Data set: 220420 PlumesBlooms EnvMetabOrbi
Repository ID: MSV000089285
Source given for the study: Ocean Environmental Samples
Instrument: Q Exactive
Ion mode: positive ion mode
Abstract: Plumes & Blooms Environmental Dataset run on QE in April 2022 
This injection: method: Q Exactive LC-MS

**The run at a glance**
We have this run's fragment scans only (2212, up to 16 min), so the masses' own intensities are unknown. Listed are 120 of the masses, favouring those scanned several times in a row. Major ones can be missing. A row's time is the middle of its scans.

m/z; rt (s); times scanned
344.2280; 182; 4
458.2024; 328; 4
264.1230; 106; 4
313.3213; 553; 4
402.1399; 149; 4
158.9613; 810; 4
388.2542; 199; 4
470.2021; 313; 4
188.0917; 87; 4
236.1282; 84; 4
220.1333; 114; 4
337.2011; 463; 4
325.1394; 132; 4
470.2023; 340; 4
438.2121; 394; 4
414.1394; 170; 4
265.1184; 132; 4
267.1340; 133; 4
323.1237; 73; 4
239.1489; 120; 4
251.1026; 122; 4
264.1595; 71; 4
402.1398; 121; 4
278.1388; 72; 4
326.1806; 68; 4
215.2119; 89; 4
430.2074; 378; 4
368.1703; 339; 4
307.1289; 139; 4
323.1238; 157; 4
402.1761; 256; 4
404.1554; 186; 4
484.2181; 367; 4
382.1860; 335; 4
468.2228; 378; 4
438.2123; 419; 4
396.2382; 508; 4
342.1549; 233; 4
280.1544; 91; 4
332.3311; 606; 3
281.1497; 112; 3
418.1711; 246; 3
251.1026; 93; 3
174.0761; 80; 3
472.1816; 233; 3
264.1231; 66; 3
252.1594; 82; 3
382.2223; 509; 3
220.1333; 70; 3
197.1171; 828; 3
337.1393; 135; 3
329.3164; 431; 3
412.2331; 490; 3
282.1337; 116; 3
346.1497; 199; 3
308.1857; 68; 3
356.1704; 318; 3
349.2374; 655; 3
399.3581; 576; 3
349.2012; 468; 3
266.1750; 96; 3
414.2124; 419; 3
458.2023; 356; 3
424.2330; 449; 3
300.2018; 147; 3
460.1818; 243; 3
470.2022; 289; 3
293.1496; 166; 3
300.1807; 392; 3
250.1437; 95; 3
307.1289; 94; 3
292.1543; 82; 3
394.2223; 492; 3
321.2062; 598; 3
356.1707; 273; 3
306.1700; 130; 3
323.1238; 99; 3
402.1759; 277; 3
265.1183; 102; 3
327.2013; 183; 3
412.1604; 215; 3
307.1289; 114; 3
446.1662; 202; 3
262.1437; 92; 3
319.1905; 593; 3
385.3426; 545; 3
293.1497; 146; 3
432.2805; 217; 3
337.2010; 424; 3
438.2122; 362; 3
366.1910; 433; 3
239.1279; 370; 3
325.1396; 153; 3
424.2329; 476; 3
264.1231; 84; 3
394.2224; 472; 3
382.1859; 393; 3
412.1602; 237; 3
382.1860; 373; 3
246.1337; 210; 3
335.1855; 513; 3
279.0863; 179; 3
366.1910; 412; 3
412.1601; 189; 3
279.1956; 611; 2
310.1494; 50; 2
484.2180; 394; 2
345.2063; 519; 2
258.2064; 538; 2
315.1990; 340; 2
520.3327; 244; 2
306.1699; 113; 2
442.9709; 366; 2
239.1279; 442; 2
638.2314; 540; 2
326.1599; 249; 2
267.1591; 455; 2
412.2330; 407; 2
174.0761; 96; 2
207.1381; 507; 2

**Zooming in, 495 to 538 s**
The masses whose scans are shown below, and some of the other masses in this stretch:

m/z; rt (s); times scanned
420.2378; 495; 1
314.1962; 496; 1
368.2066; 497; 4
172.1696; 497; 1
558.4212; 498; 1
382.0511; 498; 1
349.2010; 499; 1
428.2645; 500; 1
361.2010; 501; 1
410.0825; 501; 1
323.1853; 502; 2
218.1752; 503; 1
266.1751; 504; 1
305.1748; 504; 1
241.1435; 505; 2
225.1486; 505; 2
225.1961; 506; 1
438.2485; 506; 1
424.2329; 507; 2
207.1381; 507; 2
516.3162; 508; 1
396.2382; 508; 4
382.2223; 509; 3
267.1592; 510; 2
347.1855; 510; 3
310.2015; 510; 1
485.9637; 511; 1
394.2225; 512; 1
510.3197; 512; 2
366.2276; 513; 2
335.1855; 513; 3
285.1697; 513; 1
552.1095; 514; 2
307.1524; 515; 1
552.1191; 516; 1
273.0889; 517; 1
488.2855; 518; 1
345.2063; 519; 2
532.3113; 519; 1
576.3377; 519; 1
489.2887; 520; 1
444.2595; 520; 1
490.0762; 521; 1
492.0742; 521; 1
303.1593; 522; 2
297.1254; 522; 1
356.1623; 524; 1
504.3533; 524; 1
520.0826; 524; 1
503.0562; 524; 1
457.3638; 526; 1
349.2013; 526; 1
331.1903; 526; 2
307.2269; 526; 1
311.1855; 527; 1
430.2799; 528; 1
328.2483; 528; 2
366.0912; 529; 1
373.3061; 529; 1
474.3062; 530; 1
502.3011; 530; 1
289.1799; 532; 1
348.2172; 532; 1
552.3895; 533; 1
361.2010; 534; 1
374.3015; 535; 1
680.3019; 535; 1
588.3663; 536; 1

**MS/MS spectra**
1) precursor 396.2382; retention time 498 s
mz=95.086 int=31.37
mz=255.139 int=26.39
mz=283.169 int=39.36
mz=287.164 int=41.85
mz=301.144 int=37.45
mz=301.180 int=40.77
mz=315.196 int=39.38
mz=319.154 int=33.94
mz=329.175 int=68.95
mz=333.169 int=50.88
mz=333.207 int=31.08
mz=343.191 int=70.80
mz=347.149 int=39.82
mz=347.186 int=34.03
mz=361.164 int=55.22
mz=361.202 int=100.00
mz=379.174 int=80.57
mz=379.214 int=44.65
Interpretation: Likely formula C21H30O6 ([M+NH4]+, ion C21H34NO6+).
Assigned peaks:
95.086 C7H11+
283.169 C19H23O2+
287.164 C18H23O3+
301.144 C18H21O4+
301.180 C19H25O3+
315.196 C20H27O3+
319.154 C18H23O5+
329.175 C20H25O4+
333.169 C19H25O5+
333.207 C20H29O4+ loss of CH5NO2
343.191 C21H27O4+ loss of 2 H2O + NH3
347.186 C20H27O5+
361.202 C21H29O5+ loss of H2O + NH3

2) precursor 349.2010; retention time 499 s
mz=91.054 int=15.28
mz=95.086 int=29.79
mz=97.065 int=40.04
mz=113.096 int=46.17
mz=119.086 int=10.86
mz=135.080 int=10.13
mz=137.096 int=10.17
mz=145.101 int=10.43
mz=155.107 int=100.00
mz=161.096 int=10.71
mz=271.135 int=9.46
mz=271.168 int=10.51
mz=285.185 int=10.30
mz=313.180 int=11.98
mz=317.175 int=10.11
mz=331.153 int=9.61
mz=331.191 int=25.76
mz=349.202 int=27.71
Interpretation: The ion is C20H29O5+.
Assigned peaks:
91.054 C7H7+
95.086 C7H11+
97.065 C6H9O+
113.096 C7H13O+
119.086 C9H11+
135.080 C9H11O+
137.096 C9H13O+
145.101 C11H13+
155.107 C9H15O2+ loss of C11H14O3
161.096 C11H13O+ loss of C9H16O4
271.168 C18H23O2+ loss of C2H6O3
285.185 C19H25O2+ loss of CH2O2 + H2O
313.180 C20H25O3+ loss of 2 H2O
317.175 C19H25O4+ loss of CH4O
331.191 C20H27O4+ loss of H2O
349.202 C20H29O5+ precursor

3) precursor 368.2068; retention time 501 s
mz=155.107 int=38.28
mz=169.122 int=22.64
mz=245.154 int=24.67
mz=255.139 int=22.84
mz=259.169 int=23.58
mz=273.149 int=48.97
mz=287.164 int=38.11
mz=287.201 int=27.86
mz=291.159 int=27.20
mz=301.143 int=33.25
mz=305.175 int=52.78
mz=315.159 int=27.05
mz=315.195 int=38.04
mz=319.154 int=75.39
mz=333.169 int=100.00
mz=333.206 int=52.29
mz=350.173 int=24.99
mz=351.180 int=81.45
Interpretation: Likely formula C19H26O6 ([M+NH4]+, ion C19H30NO6+).
Assigned peaks:
155.107 C9H15O2+
169.122 C10H17O2+ loss of C9H13NO4
245.154 C16H21O2+ loss of C3H9NO4
255.139 C17H19O2+
259.169 C17H23O2+ loss of C2H7NO4
273.149 C17H21O3+
287.164 C18H23O3+
291.159 C17H23O4+ loss of C2H7NO2
301.143 C18H21O4+
305.175 C18H25O4+ loss of CH5NO2
315.159 C19H23O4+ loss of 2 H2O + NH3
319.154 C18H23O5+
333.169 C19H25O5+ loss of H2O + NH3
350.173 C19H26O6+•
351.180 C19H27O6+ loss of NH3

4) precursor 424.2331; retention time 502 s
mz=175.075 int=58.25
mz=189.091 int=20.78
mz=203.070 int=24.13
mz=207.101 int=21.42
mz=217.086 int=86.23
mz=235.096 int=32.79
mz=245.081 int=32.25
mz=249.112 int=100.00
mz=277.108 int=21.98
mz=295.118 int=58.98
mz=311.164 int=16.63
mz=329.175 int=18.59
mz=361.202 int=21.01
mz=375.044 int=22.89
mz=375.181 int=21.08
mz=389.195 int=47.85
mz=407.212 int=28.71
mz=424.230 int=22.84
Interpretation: Likely formula C22H30O7 ([M+NH4]+, ion C22H34NO7+).
Assigned peaks:
175.075 C11H11O2+
189.091 C12H13O2+
203.070 C12H11O3+
207.101 C12H15O3+
217.086 C13H13O3+
235.096 C13H15O4+ loss of C9H19NO3
249.112 C14H17O4+ loss of C8H17NO3
277.108 C15H17O5+ loss of C7H17NO2
295.118 C15H19O6+ loss of C7H15NO
311.164 C20H23O3+
329.175 C20H25O4+
361.202 C21H29O5+ loss of CH5NO2
375.181 C21H27O6+
389.195 C22H29O6+ loss of H2O + NH3
424.230 C22H34NO7+ precursor

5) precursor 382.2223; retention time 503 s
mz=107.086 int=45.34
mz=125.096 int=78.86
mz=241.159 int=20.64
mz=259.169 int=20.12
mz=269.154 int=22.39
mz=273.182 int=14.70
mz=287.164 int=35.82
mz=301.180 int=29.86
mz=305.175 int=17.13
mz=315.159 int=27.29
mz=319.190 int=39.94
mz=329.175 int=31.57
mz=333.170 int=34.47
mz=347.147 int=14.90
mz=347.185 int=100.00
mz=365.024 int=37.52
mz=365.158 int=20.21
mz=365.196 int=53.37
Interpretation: Likely formula C20H28O6 ([M+NH4]+, ion C20H32NO6+).
Assigned peaks:
107.086 C8H11+
125.096 C8H13O+
241.159 C17H21O+
259.169 C17H23O2+ loss of C3H9NO4
269.154 C18H21O2+
287.164 C18H23O3+
301.180 C19H25O3+
305.175 C18H25O4+ loss of C2H7NO2
315.159 C19H23O4+
319.190 C19H27O4+ loss of CH5NO2
329.175 C20H25O4+ loss of 2 H2O + NH3
333.170 C19H25O5+
347.185 C20H27O5+ loss of H2O + NH3
365.196 C20H29O6+ loss of NH3

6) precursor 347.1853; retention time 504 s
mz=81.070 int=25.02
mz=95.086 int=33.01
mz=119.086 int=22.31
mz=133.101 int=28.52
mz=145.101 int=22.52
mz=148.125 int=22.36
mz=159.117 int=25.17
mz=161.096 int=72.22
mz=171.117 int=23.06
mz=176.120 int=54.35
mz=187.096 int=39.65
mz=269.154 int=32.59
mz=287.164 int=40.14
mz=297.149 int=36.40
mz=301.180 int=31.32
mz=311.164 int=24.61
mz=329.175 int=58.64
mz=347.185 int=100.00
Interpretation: The ion is C20H27O5+.
Assigned peaks:
81.070 C6H9+
95.086 C7H11+
119.086 C9H11+
133.101 C10H13+
145.101 C11H13+
148.125 C11H16+•
159.117 C12H15+ loss of C8H12O5
161.096 C11H13O+ loss of C9H14O4
171.117 C13H15+ loss of C7H12O5
176.120 C12H16O+•
187.096 C9H15O4+ loss of C11H12O
269.154 C18H21O2+ loss of C2H6O3
287.164 C18H23O3+ loss of C2H4O2
297.149 C19H21O3+
301.180 C19H25O3+ loss of CH2O2
311.164 C20H23O3+ loss of 2 H2O
329.175 C20H25O4+ loss of H2O
347.185 C20H27O5+ precursor

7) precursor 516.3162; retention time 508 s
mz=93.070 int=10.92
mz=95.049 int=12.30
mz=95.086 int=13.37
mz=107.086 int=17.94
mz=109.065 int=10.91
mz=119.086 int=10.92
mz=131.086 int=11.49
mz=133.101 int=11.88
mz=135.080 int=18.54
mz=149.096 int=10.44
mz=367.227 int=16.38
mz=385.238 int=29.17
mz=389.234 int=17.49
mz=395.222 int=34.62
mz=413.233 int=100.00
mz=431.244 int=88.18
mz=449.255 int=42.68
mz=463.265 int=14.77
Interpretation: Likely formula C26H42O9 ([M+NH4]+, ion C26H46NO9+).
Assigned peaks:
93.070 C7H9+
95.049 C6H7O+
95.086 C7H11+
107.086 C8H11+
109.065 C7H9O+
119.086 C9H11+
131.086 C10H11+
133.101 C10H13+
135.080 C9H11O+
149.096 C10H13O+
367.227 C24H31O3+
385.238 C24H33O4+
413.233 C25H33O5+
431.244 C25H35O6+
449.255 C25H37O7+

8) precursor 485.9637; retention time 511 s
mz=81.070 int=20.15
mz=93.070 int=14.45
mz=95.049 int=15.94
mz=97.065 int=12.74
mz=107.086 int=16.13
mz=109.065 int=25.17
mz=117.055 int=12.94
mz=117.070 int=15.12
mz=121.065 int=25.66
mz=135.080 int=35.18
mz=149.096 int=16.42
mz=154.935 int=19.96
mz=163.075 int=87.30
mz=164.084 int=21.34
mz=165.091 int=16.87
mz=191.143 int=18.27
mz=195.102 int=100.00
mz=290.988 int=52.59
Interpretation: Small ions: 165.091 C10H13O2+, 149.096 C10H13O+, 135.080 C9H11O+, 121.065 C8H9O+, 117.070 C9H9+, 117.055 C5H9O3+, 109.065 C7H9O+, 107.086 C8H11+, 97.065 C6H9O+, 95.049 C6H7O+, 93.070 C7H9+, 81.070 C6H9+.

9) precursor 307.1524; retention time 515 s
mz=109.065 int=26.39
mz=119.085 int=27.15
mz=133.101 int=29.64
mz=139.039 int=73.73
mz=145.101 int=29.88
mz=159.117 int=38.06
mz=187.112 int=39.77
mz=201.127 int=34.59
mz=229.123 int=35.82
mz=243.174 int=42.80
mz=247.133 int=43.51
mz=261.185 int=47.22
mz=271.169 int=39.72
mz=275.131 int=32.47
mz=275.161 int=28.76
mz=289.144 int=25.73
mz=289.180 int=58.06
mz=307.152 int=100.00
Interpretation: The ion is C15H24NaO5+. Another ion of the same compound would help confirm this.
Assigned peaks:
109.065 C7H9O+ loss of C8H15NaO4
119.085 C9H11+ loss of C6H13NaO5
133.101 C10H13+ loss of C5H11NaO5
139.039 C7H7O3+ loss of C8H17NaO2
145.101 C11H13+
159.117 C12H15+
187.112 C13H15O+
201.127 C14H17O+
229.123 C15H17O2+
247.133 C15H19O3+
307.152 C15H24NaO5+ precursor

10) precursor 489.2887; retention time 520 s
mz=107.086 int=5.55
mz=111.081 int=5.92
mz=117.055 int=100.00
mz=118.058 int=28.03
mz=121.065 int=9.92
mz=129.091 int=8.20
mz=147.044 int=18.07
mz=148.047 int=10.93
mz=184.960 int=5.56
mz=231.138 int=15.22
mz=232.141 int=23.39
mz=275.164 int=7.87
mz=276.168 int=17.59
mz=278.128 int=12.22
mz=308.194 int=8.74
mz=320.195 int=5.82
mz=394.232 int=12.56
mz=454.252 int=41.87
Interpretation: The ion is C24H42NO9+. What was isolated is the M+1 isotope of that ion.

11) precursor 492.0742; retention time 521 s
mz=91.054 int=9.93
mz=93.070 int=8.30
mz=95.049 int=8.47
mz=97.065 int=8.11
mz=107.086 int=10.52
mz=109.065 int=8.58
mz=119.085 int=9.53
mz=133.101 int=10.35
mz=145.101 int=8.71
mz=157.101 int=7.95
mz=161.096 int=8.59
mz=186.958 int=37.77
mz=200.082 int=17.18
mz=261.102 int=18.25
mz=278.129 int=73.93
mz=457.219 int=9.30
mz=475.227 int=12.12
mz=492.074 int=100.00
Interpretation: Best ion formula, uncertain: C25H21BrN3O3+. What was isolated is the M+2 isotope of that ion.

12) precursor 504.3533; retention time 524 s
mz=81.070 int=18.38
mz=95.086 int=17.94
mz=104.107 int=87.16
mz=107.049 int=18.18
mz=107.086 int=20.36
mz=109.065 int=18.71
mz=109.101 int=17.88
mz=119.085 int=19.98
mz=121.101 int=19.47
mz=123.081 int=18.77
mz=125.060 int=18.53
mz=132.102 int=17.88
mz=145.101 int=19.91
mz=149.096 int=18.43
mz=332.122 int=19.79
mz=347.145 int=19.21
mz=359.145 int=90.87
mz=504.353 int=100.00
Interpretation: Small ions: 149.096 C10H13O+, 145.101 C11H13+, 132.102 C6H14NO2+, 125.060 C7H9O2+, 123.081 C8H11O+, 121.101 C9H13+, 119.085 C9H11+, 109.101 C8H13+, 109.065 C7H9O+, 107.086 C8H11+, 107.049 C7H7O+, 104.107 C5H14NO+, 95.086 C7H11+, 81.070 C6H9+. Often a marker: 104.107 (choline); isomers are possible.

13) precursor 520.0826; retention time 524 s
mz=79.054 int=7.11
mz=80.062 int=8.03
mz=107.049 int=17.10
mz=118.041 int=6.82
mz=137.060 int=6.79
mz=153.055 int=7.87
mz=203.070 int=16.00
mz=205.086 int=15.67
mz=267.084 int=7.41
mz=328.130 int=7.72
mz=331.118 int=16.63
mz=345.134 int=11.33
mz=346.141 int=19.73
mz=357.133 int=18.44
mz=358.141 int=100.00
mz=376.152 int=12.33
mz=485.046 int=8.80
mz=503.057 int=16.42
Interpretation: Mass differences fit NH3 to 503.057. Small ions: 153.055 C8H9O3+, 137.060 C8H9O2+, 107.049 C7H7O+, 79.054 C6H7+. Candidate ion formulas, none certain: C25H23KNO7S+ 0.12.

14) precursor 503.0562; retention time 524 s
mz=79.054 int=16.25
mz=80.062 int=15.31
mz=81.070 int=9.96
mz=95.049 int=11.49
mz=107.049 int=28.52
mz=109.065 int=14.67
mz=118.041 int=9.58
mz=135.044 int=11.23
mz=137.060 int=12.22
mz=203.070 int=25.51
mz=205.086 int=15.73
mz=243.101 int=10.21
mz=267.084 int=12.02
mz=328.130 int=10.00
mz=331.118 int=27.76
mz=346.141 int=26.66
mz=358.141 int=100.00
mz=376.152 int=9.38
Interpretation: Small ions: 137.060 C8H9O2+, 109.065 C7H9O+, 107.049 C7H7O+, 95.049 C6H7O+, 81.070 C6H9+, 79.054 C6H7+.

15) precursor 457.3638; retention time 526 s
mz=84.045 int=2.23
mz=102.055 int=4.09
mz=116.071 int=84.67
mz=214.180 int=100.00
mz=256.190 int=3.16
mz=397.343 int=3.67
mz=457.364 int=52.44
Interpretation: Likely formula C25H48N2O5 ([M+H]+, ion C25H49N2O5+).
Assigned peaks:
102.055 C4H8NO2+
116.071 C5H10NO2+
214.180 C12H24NO2+
457.364 C25H49N2O5+ precursor

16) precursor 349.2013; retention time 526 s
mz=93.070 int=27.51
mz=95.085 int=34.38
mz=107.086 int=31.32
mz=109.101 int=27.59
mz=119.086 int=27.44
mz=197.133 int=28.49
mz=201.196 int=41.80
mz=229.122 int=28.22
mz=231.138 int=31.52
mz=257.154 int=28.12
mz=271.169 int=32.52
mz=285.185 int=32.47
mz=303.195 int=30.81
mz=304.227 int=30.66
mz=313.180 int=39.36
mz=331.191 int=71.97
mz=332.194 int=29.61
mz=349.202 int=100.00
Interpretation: Likely formula C20H28O5 ([M+H]+, ion C20H29O5+).
Assigned peaks:
93.070 C7H9+
95.085 C7H11+
107.086 C8H11+
109.101 C8H13+
119.086 C9H11+
197.133 C15H17+ loss of C5H12O5
229.122 C15H17O2+ loss of C5H12O3
231.138 C15H19O2+ loss of C5H10O3
257.154 C17H21O2+ loss of C3H8O3
271.169 C18H23O2+ loss of C2H6O3
285.185 C19H25O2+ loss of CH2O2 + H2O
303.195 C19H27O3+ loss of CH2O2
313.180 C20H25O3+ loss of 2 H2O
331.191 C20H27O4+ loss of H2O
349.202 C20H29O5+ precursor

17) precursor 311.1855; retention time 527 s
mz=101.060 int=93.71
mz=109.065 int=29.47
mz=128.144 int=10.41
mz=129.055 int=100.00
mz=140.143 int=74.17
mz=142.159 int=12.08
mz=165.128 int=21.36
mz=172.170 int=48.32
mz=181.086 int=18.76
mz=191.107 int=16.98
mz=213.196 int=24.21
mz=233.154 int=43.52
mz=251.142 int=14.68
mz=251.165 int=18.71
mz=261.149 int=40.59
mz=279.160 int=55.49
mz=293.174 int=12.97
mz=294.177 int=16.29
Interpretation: Likely formula C17H26O5 ([M+H]+, ion C17H27O5+). A better scan would help confirm this.
Assigned peaks:
101.060 C5H9O2+
109.065 C7H9O+
129.055 C6H9O3+ loss of C11H18O2
165.128 C11H17O+ loss of C6H10O4
181.086 C10H13O3+ loss of C7H14O2
191.107 C12H15O2+ loss of C5H12O3
233.154 C15H21O2+ loss of C2H6O3
251.165 C15H23O3+ loss of C2H4O2
261.149 C16H21O3+
279.160 C16H23O4+ loss of CH4O
293.174 C17H25O4+ loss of H2O

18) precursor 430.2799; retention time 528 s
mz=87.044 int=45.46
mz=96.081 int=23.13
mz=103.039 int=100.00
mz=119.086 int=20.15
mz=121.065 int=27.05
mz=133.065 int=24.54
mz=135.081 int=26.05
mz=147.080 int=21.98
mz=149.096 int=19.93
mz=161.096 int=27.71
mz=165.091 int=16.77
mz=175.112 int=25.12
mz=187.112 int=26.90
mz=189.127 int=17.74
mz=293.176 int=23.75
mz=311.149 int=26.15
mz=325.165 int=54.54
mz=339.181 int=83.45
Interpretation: Best ion formula, uncertain: C22H40NO7+.
Assigned peaks:
87.044 C4H7O2+
103.039 C4H7O3+
119.086 C9H11+
121.065 C8H9O+
133.065 C9H9O+
135.081 C9H11O+
147.080 C10H11O+
149.096 C10H13O+
161.096 C11H13O+
165.091 C10H13O2+
175.112 C12H15O+
187.112 C13H15O+
189.127 C13H17O+

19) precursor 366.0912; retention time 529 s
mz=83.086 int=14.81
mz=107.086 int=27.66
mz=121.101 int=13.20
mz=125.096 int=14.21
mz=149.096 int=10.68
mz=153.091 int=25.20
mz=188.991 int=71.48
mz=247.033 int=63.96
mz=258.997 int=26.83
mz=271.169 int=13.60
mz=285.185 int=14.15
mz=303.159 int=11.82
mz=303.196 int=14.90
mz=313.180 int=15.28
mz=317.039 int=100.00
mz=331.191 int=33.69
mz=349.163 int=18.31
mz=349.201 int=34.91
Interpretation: Best ion formula, uncertain: C14H25BrNO5+.
Assigned peaks:
83.086 C6H11+
107.086 C8H11+
121.101 C9H13+
125.096 C8H13O+
149.096 C10H13O+
153.091 C9H13O2+
188.991 C7H10BrO+ loss of C7H15NO4
247.033 C10H16BrO2+ loss of C4H9NO3
317.039 C13H18BrO4+

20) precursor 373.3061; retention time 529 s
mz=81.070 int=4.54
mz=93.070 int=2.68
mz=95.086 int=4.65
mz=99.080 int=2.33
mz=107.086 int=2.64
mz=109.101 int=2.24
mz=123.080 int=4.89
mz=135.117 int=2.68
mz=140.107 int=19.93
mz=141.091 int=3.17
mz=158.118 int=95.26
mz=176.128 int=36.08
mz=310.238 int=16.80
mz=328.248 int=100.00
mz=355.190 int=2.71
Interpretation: Best ion formula, uncertain: C20H41N2O4+.
Assigned peaks:
81.070 C6H9+
95.086 C7H11+
123.080 C8H11O+
140.107 C8H14NO+
158.118 C8H16NO2+
176.128 C8H18NO3+ loss of C12H23NO
310.238 C18H32NO3+
328.248 C18H34NO4+ loss of C2H7N

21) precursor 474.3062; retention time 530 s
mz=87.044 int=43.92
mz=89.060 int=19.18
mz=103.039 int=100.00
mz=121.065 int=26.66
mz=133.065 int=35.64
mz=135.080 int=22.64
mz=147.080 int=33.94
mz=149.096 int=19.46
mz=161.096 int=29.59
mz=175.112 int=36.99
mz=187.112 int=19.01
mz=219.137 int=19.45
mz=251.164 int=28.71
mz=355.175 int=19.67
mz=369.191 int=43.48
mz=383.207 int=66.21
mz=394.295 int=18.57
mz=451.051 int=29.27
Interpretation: Likely formula C24H40O8 ([M+NH4]+, ion C24H44NO8+).
Assigned peaks:
87.044 C4H7O2+
89.060 C4H9O2+
103.039 C4H7O3+
121.065 C8H9O+
133.065 C9H9O+
135.080 C9H11O+
147.080 C10H11O+
149.096 C10H13O+
161.096 C11H13O+
175.112 C12H15O+
187.112 C13H15O+
219.137 C14H19O2+
251.164 C15H23O3+
394.295 C23H40NO4+ loss of CH4O4

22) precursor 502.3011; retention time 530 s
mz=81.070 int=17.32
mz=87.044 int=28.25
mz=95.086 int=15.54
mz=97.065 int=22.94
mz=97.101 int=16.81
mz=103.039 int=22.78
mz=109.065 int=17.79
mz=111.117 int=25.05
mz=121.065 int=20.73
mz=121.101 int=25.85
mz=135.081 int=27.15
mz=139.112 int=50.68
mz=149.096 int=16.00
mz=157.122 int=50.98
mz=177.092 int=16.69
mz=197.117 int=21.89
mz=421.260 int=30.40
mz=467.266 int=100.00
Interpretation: Likely formula C25H40O9 ([M+NH4]+, ion C25H44NO9+).
Assigned peaks:
81.070 C6H9+
87.044 C4H7O2+
95.086 C7H11+
97.065 C6H9O+
97.101 C7H13+
103.039 C4H7O3+
109.065 C7H9O+
111.117 C8H15+
121.065 C8H9O+
121.101 C9H13+
135.081 C9H11O+
139.112 C9H15O+
149.096 C10H13O+
157.122 C9H17O2+
177.092 C11H13O2+
197.117 C11H17O3+

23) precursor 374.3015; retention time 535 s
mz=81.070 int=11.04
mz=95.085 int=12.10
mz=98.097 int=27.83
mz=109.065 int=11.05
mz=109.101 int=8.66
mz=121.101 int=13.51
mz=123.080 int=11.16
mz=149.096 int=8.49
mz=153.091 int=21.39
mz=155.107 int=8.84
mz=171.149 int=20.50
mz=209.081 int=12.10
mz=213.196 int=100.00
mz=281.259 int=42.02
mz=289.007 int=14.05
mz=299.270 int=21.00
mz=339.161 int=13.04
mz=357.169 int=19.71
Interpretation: Best ion formula, uncertain: C19H40N3O4+.
Assigned peaks:
81.070 C6H9+
95.085 C7H11+
98.097 C6H12N+
109.065 C7H9O+
109.101 C8H13+
121.101 C9H13+
123.080 C8H11O+
149.096 C10H13O+
153.091 C9H13O2+
155.107 C9H15O2+
171.149 C9H19N2O+
213.196 C12H25N2O+ loss of C7H15NO3
281.259 C17H33N2O+ loss of C2H7NO3
299.270 C17H35N2O2+ loss of C2H5NO2

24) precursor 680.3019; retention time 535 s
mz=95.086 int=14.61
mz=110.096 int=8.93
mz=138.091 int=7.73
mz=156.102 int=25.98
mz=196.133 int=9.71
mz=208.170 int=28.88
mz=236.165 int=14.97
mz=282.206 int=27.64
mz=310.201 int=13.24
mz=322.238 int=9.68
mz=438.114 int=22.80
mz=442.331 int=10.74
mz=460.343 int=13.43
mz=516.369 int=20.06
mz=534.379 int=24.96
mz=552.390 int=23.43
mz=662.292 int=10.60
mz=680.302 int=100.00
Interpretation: Mass differences fit H2O to 662.292. Small ions: 156.102 C8H14NO2+, 138.091 C8H12NO+, 110.096 C7H12N+, 95.086 C7H11+.

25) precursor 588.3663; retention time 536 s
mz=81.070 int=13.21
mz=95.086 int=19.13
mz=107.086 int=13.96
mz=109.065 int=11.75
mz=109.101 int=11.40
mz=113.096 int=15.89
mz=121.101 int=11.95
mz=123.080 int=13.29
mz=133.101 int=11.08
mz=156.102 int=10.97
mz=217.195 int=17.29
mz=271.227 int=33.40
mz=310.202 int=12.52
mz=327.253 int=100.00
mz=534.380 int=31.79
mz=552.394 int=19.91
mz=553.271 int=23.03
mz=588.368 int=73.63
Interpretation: Small ions: 156.102 C8H14NO2+, 133.101 C10H13+, 123.080 C8H11O+, 121.101 C9H13+, 113.096 C7H13O+, 109.101 C8H13+, 109.065 C7H9O+, 107.086 C8H11+, 95.086 C7H11+, 81.070 C6H9+.

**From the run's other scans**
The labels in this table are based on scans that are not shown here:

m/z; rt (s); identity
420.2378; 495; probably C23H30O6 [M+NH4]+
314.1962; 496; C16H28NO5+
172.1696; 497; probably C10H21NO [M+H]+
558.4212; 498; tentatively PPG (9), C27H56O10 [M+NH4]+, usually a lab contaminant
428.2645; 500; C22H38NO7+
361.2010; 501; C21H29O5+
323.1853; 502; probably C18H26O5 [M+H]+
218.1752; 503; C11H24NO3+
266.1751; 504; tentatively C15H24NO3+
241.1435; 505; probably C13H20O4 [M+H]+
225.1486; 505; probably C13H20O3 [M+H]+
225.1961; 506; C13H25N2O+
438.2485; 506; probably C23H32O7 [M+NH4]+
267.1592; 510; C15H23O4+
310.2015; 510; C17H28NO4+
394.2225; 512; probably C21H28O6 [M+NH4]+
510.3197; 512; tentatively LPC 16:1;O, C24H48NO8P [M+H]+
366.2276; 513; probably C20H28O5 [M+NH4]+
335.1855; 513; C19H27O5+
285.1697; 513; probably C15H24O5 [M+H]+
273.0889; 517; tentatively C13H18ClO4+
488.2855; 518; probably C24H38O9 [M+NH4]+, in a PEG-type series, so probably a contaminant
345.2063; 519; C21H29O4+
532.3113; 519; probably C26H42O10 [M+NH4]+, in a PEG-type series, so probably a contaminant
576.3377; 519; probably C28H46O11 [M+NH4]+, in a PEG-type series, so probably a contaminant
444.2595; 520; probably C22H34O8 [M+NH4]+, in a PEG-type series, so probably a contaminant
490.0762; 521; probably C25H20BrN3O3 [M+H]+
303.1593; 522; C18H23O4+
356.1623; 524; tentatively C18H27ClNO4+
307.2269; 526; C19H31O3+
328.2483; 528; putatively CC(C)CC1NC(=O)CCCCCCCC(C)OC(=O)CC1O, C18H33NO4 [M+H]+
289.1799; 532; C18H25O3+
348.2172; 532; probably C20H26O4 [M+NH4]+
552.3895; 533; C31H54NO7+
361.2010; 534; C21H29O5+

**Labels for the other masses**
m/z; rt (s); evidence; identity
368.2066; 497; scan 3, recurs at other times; probably C19H26O6 [M+NH4]+ (perhaps background, or a peak's tail)
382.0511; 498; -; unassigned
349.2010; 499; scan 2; C20H29O5+
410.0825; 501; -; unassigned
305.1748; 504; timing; probably [M+H-H2O]+ of the molecule that gives 323.1853 (C18H26O5)
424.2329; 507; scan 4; probably C22H30O7 [M+NH4]+
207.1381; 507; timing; probably [M+H-H2O]+ of the molecule that gives 225.1486 (C13H20O3)
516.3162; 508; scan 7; probably C26H42O9 [M+NH4]+
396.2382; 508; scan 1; probably C21H30O6 [M+NH4]+
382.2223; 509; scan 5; probably C20H28O6 [M+NH4]+
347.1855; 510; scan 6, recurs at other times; C20H27O5+ (perhaps background, or a peak's tail)
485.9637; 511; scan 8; unassigned
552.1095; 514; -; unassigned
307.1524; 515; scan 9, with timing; probably [M+Na]+ of the molecule that gives 285.1697 (C15H24O5)
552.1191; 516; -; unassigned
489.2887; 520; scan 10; perhaps an isotope peak of C24H42NO9+
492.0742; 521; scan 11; perhaps an isotope peak of C25H21BrN3O3+
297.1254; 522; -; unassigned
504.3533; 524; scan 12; unassigned
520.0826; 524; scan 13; unassigned
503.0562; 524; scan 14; unassigned
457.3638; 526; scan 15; probably C25H48N2O5 [M+H]+
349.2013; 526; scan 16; probably C20H28O5 [M+H]+
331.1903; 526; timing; probably [M+H-H2O]+ of the molecule that gives 349.2013 (C20H28O5)
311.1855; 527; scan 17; probably C17H26O5 [M+H]+
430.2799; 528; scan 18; tentatively C22H40NO7+
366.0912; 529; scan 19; tentatively C14H25BrNO5+
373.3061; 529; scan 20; tentatively C20H41N2O4+
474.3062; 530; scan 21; probably C24H40O8 [M+NH4]+
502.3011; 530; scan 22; probably C25H40O9 [M+NH4]+
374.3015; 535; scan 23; tentatively C19H40N3O4+
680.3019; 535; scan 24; unassigned
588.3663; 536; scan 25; unassigned

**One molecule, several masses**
- At 502 s, 2 masses probably come from one molecule, C18H26O5: 323.1853 [M+H]+ and 305.1748 [M+H-H2O]+.
- At 505 s, 2 masses probably come from one molecule, C13H20O3: 225.1486 [M+H]+ and 207.1381 [M+H-H2O]+.
- At 513 s, 2 masses probably come from one molecule, C15H24O5: 285.1697 [M+H]+ and 307.1524 [M+Na]+.
- At 526 s, 2 masses probably come from one molecule, C20H28O5: 349.2013 [M+H]+ and 331.1903 [M+H-H2O]+.